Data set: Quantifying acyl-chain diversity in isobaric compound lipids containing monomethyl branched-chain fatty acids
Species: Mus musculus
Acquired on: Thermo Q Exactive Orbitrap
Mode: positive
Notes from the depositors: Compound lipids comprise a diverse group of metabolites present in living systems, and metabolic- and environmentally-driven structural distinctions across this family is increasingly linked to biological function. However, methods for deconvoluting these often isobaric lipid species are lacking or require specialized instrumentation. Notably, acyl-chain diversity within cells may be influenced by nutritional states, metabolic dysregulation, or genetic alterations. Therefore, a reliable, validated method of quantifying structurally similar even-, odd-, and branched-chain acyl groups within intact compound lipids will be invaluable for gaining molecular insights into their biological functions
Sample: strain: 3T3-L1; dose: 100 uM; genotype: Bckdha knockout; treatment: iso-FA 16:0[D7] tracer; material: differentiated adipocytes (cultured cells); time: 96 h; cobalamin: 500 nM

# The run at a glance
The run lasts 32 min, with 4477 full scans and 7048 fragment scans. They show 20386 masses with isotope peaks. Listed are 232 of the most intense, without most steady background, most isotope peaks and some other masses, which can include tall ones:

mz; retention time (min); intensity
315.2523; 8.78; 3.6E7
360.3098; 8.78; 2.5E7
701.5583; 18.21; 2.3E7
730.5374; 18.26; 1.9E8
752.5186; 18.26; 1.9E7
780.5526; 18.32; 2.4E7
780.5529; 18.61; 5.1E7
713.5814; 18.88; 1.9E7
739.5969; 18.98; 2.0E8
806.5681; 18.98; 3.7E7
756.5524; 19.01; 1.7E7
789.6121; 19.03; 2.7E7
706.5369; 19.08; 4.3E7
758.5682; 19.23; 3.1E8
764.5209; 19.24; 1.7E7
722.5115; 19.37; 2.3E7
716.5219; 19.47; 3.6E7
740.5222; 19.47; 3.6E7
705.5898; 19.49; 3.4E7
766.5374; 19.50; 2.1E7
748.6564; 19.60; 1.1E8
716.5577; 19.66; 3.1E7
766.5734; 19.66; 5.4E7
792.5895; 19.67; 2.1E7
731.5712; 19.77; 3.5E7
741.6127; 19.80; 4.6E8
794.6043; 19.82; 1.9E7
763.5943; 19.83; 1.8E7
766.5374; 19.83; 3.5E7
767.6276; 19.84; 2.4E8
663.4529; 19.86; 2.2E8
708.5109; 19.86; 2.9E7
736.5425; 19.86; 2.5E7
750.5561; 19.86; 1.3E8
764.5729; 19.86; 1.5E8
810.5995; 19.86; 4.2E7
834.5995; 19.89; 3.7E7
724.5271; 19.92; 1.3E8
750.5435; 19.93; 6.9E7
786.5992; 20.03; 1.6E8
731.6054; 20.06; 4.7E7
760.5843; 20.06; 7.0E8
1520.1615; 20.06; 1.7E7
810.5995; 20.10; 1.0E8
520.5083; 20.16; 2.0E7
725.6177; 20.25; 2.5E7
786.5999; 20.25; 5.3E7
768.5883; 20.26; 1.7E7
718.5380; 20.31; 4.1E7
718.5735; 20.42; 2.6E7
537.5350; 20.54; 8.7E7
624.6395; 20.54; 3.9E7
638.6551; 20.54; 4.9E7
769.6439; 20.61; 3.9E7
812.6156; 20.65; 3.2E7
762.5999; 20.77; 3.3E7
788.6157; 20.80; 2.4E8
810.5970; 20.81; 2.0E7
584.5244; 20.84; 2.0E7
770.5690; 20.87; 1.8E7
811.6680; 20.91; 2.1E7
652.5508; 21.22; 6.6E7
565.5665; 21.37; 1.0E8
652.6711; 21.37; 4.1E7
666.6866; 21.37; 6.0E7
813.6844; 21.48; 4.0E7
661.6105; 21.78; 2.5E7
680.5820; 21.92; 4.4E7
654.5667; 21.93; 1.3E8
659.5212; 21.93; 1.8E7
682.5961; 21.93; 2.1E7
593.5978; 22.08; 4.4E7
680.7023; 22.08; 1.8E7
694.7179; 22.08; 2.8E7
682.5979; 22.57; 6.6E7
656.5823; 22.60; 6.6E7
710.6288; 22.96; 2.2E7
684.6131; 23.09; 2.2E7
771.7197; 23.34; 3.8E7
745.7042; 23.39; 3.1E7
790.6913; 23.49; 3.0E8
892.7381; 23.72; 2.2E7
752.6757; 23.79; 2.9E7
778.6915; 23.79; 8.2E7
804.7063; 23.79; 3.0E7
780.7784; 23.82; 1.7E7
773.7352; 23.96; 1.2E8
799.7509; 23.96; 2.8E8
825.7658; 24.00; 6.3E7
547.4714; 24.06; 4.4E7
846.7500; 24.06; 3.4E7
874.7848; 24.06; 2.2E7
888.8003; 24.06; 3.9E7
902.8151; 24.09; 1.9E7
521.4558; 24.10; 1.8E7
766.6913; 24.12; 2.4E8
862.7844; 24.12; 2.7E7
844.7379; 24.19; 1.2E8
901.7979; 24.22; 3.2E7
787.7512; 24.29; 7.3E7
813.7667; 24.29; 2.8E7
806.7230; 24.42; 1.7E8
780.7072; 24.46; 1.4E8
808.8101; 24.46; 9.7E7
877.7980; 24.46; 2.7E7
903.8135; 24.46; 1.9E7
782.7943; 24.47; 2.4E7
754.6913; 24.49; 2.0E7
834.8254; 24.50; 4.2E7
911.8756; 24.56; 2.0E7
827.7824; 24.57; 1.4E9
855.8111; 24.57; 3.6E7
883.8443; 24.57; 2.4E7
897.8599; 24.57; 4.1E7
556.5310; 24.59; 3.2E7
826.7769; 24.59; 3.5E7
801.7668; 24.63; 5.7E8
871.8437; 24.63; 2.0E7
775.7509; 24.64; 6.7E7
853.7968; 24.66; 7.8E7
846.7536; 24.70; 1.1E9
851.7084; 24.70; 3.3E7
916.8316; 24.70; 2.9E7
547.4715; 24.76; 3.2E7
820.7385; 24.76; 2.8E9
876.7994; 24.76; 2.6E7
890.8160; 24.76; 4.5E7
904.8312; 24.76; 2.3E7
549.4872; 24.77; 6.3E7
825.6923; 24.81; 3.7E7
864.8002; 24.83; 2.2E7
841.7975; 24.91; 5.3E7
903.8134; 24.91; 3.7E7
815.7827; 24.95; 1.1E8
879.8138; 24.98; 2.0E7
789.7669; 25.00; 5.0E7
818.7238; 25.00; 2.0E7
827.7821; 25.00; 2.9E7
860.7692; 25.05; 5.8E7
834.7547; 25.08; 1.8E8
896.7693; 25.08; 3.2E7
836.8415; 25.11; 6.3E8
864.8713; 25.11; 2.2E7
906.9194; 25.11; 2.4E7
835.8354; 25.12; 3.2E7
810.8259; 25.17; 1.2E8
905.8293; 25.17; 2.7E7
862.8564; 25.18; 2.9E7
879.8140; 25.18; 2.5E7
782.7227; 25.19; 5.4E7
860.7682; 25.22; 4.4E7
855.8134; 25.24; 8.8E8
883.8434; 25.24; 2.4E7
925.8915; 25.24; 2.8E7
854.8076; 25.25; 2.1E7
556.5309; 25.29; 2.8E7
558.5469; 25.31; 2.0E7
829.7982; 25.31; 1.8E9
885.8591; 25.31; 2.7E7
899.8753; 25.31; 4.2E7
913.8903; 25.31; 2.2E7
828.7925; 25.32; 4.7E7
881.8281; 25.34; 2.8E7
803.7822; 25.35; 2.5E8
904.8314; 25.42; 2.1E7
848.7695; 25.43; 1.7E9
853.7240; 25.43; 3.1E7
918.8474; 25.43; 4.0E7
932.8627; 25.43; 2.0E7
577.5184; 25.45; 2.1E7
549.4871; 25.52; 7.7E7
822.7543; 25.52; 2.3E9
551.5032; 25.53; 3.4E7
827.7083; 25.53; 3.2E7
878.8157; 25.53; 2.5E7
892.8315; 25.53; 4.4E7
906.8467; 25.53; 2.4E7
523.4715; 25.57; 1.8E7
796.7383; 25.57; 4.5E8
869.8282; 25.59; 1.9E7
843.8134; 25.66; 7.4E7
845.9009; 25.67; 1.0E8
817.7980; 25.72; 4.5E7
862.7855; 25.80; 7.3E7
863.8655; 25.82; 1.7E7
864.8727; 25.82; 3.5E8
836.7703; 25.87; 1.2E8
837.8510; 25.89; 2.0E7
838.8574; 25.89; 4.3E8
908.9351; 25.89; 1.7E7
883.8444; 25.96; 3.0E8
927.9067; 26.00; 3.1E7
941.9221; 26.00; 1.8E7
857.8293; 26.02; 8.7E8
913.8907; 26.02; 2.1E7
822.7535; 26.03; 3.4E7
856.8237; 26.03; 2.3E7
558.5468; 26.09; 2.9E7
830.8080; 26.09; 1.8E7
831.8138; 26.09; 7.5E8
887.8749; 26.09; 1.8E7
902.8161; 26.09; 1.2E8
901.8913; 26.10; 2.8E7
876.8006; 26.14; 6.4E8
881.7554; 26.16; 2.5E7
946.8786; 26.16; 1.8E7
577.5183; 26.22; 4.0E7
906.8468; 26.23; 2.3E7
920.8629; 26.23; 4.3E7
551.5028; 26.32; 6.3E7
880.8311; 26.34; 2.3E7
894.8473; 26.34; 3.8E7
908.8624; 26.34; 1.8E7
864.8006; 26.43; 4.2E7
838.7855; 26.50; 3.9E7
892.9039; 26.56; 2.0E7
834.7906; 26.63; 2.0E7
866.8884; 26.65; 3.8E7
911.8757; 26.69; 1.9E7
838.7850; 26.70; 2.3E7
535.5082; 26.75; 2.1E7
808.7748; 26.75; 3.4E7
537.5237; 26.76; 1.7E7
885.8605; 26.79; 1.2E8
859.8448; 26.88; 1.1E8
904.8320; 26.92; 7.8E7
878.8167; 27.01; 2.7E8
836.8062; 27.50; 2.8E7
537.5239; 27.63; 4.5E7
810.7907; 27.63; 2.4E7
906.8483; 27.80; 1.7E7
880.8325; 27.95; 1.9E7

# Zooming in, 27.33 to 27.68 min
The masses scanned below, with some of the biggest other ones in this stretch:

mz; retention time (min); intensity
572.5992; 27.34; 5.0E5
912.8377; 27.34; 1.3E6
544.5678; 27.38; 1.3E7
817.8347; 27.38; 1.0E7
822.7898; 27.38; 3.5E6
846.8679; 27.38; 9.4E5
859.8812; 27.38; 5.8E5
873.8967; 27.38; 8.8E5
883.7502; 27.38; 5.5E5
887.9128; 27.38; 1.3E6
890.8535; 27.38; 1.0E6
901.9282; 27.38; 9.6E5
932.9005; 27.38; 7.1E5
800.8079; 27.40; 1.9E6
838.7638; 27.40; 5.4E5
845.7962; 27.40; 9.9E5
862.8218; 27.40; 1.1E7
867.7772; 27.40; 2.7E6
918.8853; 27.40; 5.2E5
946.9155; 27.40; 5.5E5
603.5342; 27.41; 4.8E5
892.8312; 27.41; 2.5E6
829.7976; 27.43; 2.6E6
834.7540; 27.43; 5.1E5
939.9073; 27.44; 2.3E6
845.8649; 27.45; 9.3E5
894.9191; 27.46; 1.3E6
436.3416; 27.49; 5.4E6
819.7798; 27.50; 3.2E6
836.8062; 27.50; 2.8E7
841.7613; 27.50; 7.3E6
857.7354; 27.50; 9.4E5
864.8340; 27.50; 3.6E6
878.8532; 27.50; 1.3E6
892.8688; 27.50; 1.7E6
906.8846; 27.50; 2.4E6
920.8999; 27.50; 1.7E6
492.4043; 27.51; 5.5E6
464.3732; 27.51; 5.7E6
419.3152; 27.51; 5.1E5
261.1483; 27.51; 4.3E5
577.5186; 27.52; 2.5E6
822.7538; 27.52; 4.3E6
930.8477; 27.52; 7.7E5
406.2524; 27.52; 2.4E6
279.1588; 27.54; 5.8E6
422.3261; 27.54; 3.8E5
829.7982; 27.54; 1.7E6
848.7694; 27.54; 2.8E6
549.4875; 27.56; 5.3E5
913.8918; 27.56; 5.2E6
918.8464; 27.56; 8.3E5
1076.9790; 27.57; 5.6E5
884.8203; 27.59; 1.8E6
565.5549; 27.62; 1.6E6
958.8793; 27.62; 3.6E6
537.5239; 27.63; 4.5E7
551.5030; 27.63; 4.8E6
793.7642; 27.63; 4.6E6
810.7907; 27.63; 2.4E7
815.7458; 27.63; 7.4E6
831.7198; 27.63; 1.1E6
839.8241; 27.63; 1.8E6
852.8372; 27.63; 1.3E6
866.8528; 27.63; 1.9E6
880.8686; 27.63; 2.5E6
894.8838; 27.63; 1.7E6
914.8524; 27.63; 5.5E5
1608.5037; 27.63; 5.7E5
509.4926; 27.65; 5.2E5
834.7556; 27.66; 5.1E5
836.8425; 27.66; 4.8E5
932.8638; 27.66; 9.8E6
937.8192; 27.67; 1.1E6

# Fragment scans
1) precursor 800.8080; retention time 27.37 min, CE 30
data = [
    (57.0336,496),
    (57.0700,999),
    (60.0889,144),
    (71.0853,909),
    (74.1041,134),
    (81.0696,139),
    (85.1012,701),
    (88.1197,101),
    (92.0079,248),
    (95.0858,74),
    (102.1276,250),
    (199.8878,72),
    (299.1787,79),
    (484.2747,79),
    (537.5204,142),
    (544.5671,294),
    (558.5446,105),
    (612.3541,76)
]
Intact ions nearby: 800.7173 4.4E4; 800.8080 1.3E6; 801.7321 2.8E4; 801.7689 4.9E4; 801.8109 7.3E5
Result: Fragments with one fitting formula: 102.1276 C6H16N+, 95.0858 C7H11+, 85.1012 C6H13+, 81.0696 C6H9+, 71.0853 C5H11+, 57.0700 C4H9+, 57.0336 C3H5O+.

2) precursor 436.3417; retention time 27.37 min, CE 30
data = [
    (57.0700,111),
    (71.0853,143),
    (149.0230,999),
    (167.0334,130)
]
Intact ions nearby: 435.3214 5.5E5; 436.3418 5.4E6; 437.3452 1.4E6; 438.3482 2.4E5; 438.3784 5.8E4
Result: Ion C26H46NO4+, likely [M+NH4]+ of C26H42O4; structure open. Class: Benzene and substituted derivatives.
Peak assignments: 57.0700 C4H9+; 71.0853 C5H11+; 149.0230 C8H5O3+; 167.0334 C8H7O4+
Structure candidates for C26H42O4 [M+NH4]+, most likely first: Dinonyl phthalate, CCCCCCCCCOC(=O)c1ccccc1C(=O)OCCCCCCCCC (11%); Octyl decyl phthalate, CCCCCCCCCCOC(=O)c1ccccc1C(=O)OCCCCCCCC (5%); 1-O-heptyl 2-O-undecyl benzene-1,2-dicarboxylate, CCCCCCCCCCCOC(=O)c1ccccc1C(=O)OCCCCCCC (4%); bis(2-ethylheptyl) benzene-1,2-dicarboxylate, CCCCCC(CC)COC(=O)c1ccccc1C(=O)OCC(CC)CCCCC (3%); none of these (77%)

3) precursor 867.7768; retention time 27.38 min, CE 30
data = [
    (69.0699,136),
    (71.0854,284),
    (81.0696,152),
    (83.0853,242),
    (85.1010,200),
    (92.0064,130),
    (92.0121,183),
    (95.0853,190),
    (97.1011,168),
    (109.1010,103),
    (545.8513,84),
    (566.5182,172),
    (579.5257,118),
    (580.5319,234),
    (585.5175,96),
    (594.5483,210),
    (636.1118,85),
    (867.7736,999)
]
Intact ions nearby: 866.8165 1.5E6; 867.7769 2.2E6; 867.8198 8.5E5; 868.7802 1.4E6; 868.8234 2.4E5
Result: Ion formula probably C55H104NaO5+. This ion alone may not settle the call.

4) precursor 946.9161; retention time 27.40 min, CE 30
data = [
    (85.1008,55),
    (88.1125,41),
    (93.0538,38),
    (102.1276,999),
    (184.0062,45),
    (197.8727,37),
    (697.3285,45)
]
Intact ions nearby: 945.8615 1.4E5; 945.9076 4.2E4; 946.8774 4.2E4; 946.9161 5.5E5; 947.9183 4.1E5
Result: Fragments with one fitting formula: 102.1276 C6H16N+, 85.1008 C6H13+.

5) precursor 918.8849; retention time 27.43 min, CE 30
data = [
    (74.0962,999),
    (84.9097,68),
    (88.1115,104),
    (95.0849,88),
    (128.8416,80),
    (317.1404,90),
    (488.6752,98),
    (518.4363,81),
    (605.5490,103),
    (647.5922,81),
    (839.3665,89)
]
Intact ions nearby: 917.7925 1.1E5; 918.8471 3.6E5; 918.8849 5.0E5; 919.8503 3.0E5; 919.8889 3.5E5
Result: Ion formula probably C59H116NO5+.
Peak assignments: 95.0849 C7H11+; 605.5490 C39H73O4+

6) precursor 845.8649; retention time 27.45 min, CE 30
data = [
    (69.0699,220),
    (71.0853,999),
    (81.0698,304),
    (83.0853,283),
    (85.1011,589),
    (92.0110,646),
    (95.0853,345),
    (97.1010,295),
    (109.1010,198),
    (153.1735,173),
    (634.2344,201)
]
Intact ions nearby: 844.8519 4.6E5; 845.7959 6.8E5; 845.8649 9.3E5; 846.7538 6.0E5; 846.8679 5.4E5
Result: Fragments with one fitting formula: 109.1010 C8H13+, 97.1010 C7H13+, 95.0853 C7H11+, 85.1011 C6H13+, 83.0853 C6H11+, 81.0698 C6H9+, 71.0853 C5H11+, 69.0699 C5H9+.

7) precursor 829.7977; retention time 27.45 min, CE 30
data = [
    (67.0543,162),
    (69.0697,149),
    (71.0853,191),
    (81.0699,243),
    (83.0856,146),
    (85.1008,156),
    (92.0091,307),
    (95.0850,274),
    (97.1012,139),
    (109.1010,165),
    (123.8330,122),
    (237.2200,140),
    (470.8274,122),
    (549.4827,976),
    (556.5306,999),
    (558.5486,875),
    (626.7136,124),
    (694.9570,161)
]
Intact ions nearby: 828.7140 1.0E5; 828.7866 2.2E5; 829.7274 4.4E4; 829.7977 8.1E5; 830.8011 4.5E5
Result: Fragments with one fitting formula: 109.1010 C8H13+, 97.1012 C7H13+, 95.0850 C7H11+, 85.1008 C6H13+, 83.0856 C6H11+, 81.0699 C6H9+, 71.0853 C5H11+, 69.0697 C5H9+, 67.0543 C5H7+.

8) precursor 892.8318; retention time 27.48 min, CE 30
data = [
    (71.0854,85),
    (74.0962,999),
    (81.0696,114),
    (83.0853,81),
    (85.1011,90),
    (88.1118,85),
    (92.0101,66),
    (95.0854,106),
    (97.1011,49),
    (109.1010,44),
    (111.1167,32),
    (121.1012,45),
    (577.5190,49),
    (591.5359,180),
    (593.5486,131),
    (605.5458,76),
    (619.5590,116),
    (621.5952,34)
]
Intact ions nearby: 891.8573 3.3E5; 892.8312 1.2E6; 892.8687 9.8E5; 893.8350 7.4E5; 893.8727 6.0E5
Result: Composition C56H110NO6+; not identified further. Class: Glycerolipids.
Peak assignments: 71.0854 C5H11+; 81.0696 C6H9+; 83.0853 C6H11+; 85.1011 C6H13+; 95.0854 C7H11+; 97.1011 C7H13+; 109.1010 C8H13+; 121.1012 C9H13+; 577.5190 C37H69O4+; 593.5486 C38H73O4+

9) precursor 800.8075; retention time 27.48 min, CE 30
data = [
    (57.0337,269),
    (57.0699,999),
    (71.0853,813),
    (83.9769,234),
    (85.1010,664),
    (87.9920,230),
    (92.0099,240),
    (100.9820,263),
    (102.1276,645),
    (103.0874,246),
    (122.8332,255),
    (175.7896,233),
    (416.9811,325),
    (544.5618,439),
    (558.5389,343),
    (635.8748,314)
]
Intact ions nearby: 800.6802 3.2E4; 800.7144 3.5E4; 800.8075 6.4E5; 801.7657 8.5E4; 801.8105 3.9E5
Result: Fragments with one fitting formula: 102.1276 C6H16N+, 85.1010 C6H13+, 71.0853 C5H11+, 57.0699 C4H9+, 57.0337 C3H5O+.

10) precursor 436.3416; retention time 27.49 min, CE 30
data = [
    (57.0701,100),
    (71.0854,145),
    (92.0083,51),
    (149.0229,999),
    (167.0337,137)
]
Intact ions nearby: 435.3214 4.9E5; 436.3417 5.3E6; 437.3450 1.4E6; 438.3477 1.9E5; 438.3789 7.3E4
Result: Ion C26H46NO4+, likely [M+NH4]+ of C26H42O4; structure open. Class: Benzene and substituted derivatives.
Peak assignments: 57.0701 C4H9+; 71.0854 C5H11+; 149.0229 C8H5O3+; 167.0337 C8H7O4+
Structure candidates for C26H42O4 [M+NH4]+, most likely first: Dinonyl phthalate, CCCCCCCCCOC(=O)c1ccccc1C(=O)OCCCCCCCCC (11%); Octyl decyl phthalate, CCCCCCCCCCOC(=O)c1ccccc1C(=O)OCCCCCCCC (5%); 1-O-heptyl 2-O-undecyl benzene-1,2-dicarboxylate, CCCCCCCCCCCOC(=O)c1ccccc1C(=O)OCCCCCCC (4%); bis(2-ethylheptyl) benzene-1,2-dicarboxylate, CCCCCC(CC)COC(=O)c1ccccc1C(=O)OCC(CC)CCCCC (3%); none of these (77%)

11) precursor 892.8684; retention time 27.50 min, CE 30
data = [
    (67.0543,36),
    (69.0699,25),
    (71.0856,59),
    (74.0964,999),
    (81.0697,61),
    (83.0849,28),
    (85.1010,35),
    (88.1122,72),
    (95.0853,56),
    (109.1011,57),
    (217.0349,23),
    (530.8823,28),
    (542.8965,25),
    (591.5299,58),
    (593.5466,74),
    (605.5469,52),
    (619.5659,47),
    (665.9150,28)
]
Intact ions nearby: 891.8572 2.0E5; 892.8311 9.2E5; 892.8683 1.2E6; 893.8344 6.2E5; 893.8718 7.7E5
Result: Composition C57H114NO5+; not identified further. Class: Glycerolipids.
Peak assignments: 71.0856 C5H11+; 81.0697 C6H9+; 95.0853 C7H11+; 109.1011 C8H13+; 593.5466 C38H73O4+

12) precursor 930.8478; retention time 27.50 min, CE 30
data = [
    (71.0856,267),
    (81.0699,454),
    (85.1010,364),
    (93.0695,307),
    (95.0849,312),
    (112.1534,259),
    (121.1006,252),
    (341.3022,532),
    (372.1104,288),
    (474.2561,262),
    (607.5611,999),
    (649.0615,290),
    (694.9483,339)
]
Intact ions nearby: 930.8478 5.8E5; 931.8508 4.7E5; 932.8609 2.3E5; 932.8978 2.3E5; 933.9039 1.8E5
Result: Composition C59H112NO6+; not identified further.

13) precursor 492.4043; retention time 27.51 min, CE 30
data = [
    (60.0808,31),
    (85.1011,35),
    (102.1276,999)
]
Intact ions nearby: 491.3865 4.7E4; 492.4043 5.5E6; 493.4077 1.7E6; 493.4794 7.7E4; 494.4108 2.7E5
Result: Ion formula probably C30H54NO4+.

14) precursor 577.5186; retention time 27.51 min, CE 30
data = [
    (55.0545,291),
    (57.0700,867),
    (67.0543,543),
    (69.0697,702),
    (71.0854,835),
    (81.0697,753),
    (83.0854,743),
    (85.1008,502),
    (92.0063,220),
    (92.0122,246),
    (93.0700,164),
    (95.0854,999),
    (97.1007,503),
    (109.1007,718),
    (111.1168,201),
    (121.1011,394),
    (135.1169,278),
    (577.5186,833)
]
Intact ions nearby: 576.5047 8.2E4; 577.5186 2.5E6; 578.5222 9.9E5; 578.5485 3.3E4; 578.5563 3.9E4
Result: Composition C37H69O4+; not identified further. Class: Glycerolipids.
Peak assignments: 55.0545 C4H7+; 57.0700 C4H9+; 67.0543 C5H7+; 69.0697 C5H9+; 71.0854 C5H11+; 81.0697 C6H9+; 83.0854 C6H11+; 85.1008 C6H13+; 93.0700 C7H9+; 95.0854 C7H11+; 97.1007 C7H13+; 109.1007 C8H13+; 111.1168 C8H15+; 121.1011 C9H13+; 135.1169 C10H15+; 577.5186 precursor

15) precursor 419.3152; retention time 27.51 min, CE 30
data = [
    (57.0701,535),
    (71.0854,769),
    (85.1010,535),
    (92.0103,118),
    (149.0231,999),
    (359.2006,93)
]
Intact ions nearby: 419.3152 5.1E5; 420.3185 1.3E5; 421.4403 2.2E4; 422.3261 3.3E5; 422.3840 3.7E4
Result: Ion C26H43O4+, likely [M+H]+ of C26H42O4; structure open. Class: Benzene and substituted derivatives.
Peak assignments: 57.0701 C4H9+; 71.0854 C5H11+; 85.1010 C6H13+; 149.0231 C8H5O3+

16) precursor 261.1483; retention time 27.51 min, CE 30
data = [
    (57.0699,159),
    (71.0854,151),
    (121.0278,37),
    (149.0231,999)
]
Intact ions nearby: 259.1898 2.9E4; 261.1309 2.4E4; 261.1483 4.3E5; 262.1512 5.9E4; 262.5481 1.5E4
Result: Composition C16H21O3+; not identified further. Class: Benzene and substituted derivatives.
Peak assignments: 57.0699 C4H9+; 71.0854 C5H11+; 149.0231 C8H5O3+

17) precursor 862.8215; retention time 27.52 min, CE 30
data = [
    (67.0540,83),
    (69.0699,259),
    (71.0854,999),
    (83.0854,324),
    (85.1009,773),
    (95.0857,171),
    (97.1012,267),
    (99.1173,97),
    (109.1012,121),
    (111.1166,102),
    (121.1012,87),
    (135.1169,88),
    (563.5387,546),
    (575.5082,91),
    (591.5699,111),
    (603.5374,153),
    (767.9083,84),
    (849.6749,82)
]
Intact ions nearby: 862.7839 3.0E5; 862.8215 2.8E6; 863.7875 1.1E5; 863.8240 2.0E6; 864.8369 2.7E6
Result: Comes out with scan 3, and the two masses fit one molecule, C55H104O5, as [M+Na]+ there and [M+NH4]+ here. That would make the ion C55H108NO5+.
Peak assignments: 67.0540 C5H7+; 69.0699 C5H9+; 71.0854 C5H11+; 83.0854 C6H11+; 85.1009 C6H13+; 95.0857 C7H11+; 97.1012 C7H13+; 99.1173 C7H15+; 109.1012 C8H13+; 111.1166 C8H15+; 121.1012 C9H13+; 135.1169 C10H15+; 563.5387 C37H71O3+; 591.5699 C39H75O3+

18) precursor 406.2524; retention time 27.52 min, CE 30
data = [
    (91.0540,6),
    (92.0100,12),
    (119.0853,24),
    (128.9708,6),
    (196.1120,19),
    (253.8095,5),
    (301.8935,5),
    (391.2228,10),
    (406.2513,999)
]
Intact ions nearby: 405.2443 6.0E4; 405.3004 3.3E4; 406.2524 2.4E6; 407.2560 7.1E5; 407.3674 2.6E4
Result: [M+H]+ of C30H31N; best candidate, uncertain: diAMS, CC(C)(c1ccccc1)c1ccc(Nc2ccc(C(C)(C)c3ccccc3)cc2)cc1. Class: Benzene and substituted derivatives.
Peak assignments: 91.0540 C7H7+; 119.0853 C9H11+; 196.1120 C14H14N+; 406.2513 precursor
Structure candidates for C30H31N [M+H]+, most likely first: diAMS, CC(C)(c1ccccc1)c1ccc(Nc2ccc(C(C)(C)c3ccccc3)cc2)cc1 (67%); none of these (33%)

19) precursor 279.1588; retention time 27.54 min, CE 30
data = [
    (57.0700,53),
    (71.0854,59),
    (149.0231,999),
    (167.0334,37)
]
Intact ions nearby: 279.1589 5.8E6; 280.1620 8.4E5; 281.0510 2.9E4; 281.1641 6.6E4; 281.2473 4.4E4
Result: [M+H]+ of C16H22O4; best candidate, uncertain: MEHP, CCCCC(CC)COC(=O)c1ccccc1C(=O)O. Class: Benzene and substituted derivatives.
Peak assignments: 57.0700 C4H9+; 71.0854 C5H11+; 149.0231 C8H5O3+
Structure candidates for C16H22O4 [M+H]+, most likely first: MEHP, CCCCC(CC)COC(=O)c1ccccc1C(=O)O (66%); Octyl hydrogen phthalate, CCCCCCCCOC(=O)c1ccccc1C(=O)O (4%); none of these (30%)

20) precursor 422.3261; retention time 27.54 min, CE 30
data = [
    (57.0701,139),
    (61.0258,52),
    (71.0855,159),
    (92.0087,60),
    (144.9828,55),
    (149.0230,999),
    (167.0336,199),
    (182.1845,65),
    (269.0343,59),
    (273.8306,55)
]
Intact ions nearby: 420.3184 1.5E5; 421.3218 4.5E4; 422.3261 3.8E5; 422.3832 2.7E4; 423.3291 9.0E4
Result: Ion C25H44NO4+, likely [M+NH4]+ of C25H40O4; structure open. Class: Benzene and substituted derivatives.
Peak assignments: 57.0701 C4H9+; 71.0855 C5H11+; 149.0230 C8H5O3+; 167.0336 C8H7O4+

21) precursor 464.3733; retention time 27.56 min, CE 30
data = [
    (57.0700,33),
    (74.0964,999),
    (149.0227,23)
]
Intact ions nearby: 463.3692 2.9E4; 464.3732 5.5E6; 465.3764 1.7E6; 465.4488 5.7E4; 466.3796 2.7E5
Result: Ion formula probably C28H50NO4+.
Peak assignments: 74.0964 C4H12N+

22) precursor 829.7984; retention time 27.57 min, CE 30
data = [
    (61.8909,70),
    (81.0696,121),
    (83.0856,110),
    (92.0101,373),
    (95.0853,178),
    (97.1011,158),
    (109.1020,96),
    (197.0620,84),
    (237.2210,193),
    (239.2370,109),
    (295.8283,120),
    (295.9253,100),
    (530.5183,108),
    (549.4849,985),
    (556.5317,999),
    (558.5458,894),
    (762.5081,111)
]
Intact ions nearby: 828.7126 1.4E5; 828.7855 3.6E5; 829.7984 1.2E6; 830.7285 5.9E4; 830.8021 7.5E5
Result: Fragments with one fitting formula: 97.1011 C7H13+, 95.0853 C7H11+, 83.0856 C6H11+, 81.0696 C6H9+.

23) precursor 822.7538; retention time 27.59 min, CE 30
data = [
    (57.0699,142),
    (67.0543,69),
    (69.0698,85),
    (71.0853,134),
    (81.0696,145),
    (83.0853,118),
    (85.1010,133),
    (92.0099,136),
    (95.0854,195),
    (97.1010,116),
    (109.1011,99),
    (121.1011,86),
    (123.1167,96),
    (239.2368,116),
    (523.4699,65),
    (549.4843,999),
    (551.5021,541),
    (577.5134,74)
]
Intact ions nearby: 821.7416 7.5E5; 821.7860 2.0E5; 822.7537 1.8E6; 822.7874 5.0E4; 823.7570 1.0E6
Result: triacylglycerol; TG 48:1; C51H96O6; [M+NH4]+.
Peak assignments: 57.0699 C4H9+; 67.0543 C5H7+; 69.0698 C5H9+; 71.0853 C5H11+; 81.0696 C6H9+; 83.0853 C6H11+; 85.1010 C6H13+; 95.0854 C7H11+; 97.1010 C7H13+; 109.1011 C8H13+; 121.1011 C9H13+; 123.1167 C9H15+; 239.2368 C16H31O+; 523.4699 C33H63O4+; 549.4843 C35H65O4+; 551.5021 C35H67O4+

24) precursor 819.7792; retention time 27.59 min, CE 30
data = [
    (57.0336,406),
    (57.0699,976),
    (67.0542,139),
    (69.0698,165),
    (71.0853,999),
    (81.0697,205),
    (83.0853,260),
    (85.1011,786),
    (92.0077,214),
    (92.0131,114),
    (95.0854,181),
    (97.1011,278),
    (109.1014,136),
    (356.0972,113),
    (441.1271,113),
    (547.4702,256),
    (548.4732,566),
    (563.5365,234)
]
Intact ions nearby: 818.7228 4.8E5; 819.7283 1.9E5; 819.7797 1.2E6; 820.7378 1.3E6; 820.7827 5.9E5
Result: Ion C53H103O5+, likely [M+H]+ of C53H102O5; structure open.
Peak assignments: 57.0336 C3H5O+; 57.0699 C4H9+; 67.0542 C5H7+; 69.0698 C5H9+; 71.0853 C5H11+; 81.0697 C6H9+; 83.0853 C6H11+; 85.1011 C6H13+; 95.0854 C7H11+; 97.1011 C7H13+; 109.1014 C8H13+; 563.5365 C37H71O3+

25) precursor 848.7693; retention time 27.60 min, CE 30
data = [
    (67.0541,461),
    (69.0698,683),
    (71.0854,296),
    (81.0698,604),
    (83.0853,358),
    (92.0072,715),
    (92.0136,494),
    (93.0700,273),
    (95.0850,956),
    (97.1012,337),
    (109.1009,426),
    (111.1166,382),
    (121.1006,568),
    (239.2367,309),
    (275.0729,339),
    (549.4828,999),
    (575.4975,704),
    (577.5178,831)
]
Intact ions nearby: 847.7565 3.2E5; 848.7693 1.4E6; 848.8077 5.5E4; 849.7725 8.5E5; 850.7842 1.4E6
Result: Composition C53H102NO6+; not identified further. Class: Glycerolipids.
Peak assignments: 67.0541 C5H7+; 69.0698 C5H9+; 71.0854 C5H11+; 81.0698 C6H9+; 83.0853 C6H11+; 93.0700 C7H9+; 95.0850 C7H11+; 97.1012 C7H13+; 109.1009 C8H13+; 111.1166 C8H15+; 121.1006 C9H13+; 239.2367 C16H31O+; 577.5178 C37H69O4+

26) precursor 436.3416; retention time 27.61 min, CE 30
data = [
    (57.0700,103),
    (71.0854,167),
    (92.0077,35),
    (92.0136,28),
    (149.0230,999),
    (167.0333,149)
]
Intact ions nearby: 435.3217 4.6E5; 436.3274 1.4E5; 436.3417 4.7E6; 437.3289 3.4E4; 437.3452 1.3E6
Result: Ion C26H46NO4+, likely [M+NH4]+ of C26H42O4; structure open. Class: Benzene and substituted derivatives.
Peak assignments: 57.0700 C4H9+; 71.0854 C5H11+; 149.0230 C8H5O3+; 167.0333 C8H7O4+
Structure candidates for C26H42O4 [M+NH4]+, most likely first: Dinonyl phthalate, CCCCCCCCCOC(=O)c1ccccc1C(=O)OCCCCCCCCC (11%); Octyl decyl phthalate, CCCCCCCCCCOC(=O)c1ccccc1C(=O)OCCCCCCCC (5%); 1-O-heptyl 2-O-undecyl benzene-1,2-dicarboxylate, CCCCCCCCCCCOC(=O)c1ccccc1C(=O)OCCCCCCC (4%); bis(2-ethylheptyl) benzene-1,2-dicarboxylate, CCCCCC(CC)COC(=O)c1ccccc1C(=O)OCC(CC)CCCCC (3%); none of these (77%)

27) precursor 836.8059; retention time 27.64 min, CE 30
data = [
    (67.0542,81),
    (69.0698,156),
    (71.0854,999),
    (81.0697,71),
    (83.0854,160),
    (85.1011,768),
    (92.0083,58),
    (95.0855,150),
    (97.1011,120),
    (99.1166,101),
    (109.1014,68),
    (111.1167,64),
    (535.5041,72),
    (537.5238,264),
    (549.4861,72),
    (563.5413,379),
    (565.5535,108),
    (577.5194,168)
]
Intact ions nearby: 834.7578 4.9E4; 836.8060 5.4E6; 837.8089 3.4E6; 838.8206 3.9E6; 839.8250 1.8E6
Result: Comes out with scan 24, and the two masses fit one molecule, C53H102O5, as [M+H]+ there and [M+NH4]+ here. The ion is then C53H106NO5+.
Peak assignments: 67.0542 C5H7+; 69.0698 C5H9+; 71.0854 C5H11+; 81.0697 C6H9+; 83.0854 C6H11+; 85.1011 C6H13+; 95.0855 C7H11+; 97.1011 C7H13+; 99.1166 C7H15+; 109.1014 C8H13+; 111.1167 C8H15+; 537.5238 C35H69O3+; 565.5535 C37H73O3+

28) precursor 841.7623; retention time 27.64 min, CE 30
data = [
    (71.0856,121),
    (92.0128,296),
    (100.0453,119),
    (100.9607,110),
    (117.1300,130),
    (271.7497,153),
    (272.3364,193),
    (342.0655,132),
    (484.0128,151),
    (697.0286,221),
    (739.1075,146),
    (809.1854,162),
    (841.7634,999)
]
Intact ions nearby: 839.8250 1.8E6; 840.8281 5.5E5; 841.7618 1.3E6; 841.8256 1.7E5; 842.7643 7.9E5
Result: Comes out with scan 24, and the two masses fit one molecule, C53H102O5, as [M+H]+ there and [M+Na]+ here. That would make the ion C53H102NaO5+.

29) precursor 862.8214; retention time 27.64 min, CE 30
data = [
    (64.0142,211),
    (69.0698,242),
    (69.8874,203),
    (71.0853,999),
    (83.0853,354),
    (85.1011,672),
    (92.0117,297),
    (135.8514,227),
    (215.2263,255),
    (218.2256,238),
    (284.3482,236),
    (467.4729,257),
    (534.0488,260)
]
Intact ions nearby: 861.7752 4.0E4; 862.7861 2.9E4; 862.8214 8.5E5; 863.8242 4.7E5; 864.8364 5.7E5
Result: This mass peaks at the same time as that of scan 3, and together they fit one molecule, C55H104O5, as [M+Na]+ there and [M+NH4]+ here. That would make the ion C55H108NO5+.
Peak assignments: 69.0698 C5H9+; 71.0853 C5H11+; 83.0853 C6H11+; 85.1011 C6H13+

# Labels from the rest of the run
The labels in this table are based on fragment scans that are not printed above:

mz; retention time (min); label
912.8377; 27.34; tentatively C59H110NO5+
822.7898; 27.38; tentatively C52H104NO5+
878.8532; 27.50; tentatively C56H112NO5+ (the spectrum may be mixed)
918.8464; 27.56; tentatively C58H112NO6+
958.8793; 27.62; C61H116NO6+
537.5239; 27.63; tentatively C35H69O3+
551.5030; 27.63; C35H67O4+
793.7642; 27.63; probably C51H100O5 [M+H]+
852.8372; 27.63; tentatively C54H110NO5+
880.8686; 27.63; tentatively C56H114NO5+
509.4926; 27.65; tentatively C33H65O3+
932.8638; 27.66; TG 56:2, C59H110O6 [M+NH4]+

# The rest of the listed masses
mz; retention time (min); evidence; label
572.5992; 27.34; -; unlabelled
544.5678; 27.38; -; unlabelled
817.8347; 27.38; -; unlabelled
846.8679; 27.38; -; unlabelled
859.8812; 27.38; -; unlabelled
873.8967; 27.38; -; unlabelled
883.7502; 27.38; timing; probably [M+K]+ of the molecule that gives 862.8218 (tentatively C55H104O5)
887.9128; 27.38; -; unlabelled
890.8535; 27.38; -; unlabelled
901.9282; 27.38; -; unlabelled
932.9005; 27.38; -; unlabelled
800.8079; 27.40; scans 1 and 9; unlabelled
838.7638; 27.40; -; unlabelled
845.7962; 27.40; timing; probably [M+H]+ of the molecule that gives 862.8218 (tentatively C55H104O5)
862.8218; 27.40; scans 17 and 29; tentatively C55H108NO5+, which with 845.7962, 867.7772 and 883.7502 fits [M+NH4]+ of C55H104O5
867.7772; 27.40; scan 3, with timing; probably [M+Na]+ of the molecule that gives 862.8218 (tentatively C55H104O5)
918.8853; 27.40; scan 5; tentatively C59H116NO5+
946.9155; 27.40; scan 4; unlabelled
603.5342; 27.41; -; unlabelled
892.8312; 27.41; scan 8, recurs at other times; C56H110NO6+ (perhaps background, or a peak's tail)
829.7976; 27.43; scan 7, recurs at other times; unlabelled (perhaps background, or a peak's tail)
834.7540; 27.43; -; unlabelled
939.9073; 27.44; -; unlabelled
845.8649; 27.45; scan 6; unlabelled
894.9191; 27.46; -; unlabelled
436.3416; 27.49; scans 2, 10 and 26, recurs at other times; probably C26H42O4 [M+NH4]+ (perhaps background, or a peak's tail)
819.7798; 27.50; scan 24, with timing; probably [M+H]+ of the molecule that gives 836.8062 (C53H102O5)
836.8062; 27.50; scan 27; probably C53H102O5 [M+NH4]+
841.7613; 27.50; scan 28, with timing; probably [M+Na]+ of the molecule that gives 836.8062 (C53H102O5)
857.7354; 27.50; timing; probably [M+K]+ of the molecule that gives 836.8062 (C53H102O5)
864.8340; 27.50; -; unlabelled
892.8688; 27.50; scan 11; C57H114NO5+
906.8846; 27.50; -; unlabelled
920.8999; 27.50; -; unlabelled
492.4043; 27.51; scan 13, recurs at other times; tentatively C30H54NO4+ (perhaps background, or a peak's tail)
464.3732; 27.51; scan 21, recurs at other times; tentatively C28H50NO4+ (perhaps background, or a peak's tail)
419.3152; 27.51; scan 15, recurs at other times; probably C26H42O4 [M+H]+ (perhaps background, or a peak's tail)
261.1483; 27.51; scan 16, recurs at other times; C16H21O3+ (perhaps background, or a peak's tail)
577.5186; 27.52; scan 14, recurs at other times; C37H69O4+ (perhaps background, or a peak's tail)
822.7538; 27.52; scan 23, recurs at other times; TG 48:1, C51H96O6 [M+NH4]+ (perhaps background, or a peak's tail)
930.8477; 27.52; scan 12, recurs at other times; probably C59H112NO6+ (perhaps background, or a peak's tail)
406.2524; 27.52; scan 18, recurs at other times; tentatively diAMS, C30H31N [M+H]+, usually a lab contaminant (perhaps background, or a peak's tail)
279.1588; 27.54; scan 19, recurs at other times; tentatively MEHP, C16H22O4 [M+H]+, usually a lab contaminant (perhaps background, or a peak's tail)
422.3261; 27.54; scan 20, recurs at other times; probably C25H40O4 [M+NH4]+ (perhaps background, or a peak's tail)
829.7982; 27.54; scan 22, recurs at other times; unlabelled (perhaps background, or a peak's tail)
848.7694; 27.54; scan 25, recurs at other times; C53H102NO6+ (perhaps background, or a peak's tail)
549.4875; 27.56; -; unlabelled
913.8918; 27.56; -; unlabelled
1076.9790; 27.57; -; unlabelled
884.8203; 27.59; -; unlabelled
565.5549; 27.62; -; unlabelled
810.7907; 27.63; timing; probably [M+NH4]+ of the molecule that gives 793.7642 (C51H100O5)
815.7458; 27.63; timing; probably [M+Na]+ of the molecule that gives 793.7642 (C51H100O5)
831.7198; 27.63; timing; probably [M+K]+ of the molecule that gives 793.7642 (C51H100O5)
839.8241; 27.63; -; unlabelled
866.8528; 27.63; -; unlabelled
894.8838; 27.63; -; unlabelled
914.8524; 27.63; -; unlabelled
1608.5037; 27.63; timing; probably [2M+Na]+ of the molecule that gives 793.7642 (C51H100O5)
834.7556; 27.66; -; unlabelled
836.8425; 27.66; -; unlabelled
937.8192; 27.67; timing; probably [M+Na]+ of the molecule that gives 932.8638 (TG 56:2)

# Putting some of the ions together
- At 27.40 min, 4 masses probably come from one molecule, C55H104O5: 862.8218 [M+NH4]+, 845.7962 [M+H]+, 867.7772 [M+Na]+ and 883.7502 [M+K]+.
- At 27.50 min, 4 masses probably come from one molecule, C53H102O5: 836.8062 [M+NH4]+, 819.7798 [M+H]+, 841.7613 [M+Na]+ and 857.7354 [M+K]+.
- At 27.63 min, 5 masses probably come from one molecule, C51H100O5: 793.7642 [M+H]+, 815.7458 [M+Na]+, 810.7907 [M+NH4]+, 831.7198 [M+K]+ and 1608.5037 [2M+Na]+.
- At 27.66 min, 2 masses probably come from one molecule, TG 56:2 (C59H110O6): 932.8638 [M+NH4]+ and 937.8192 [M+Na]+.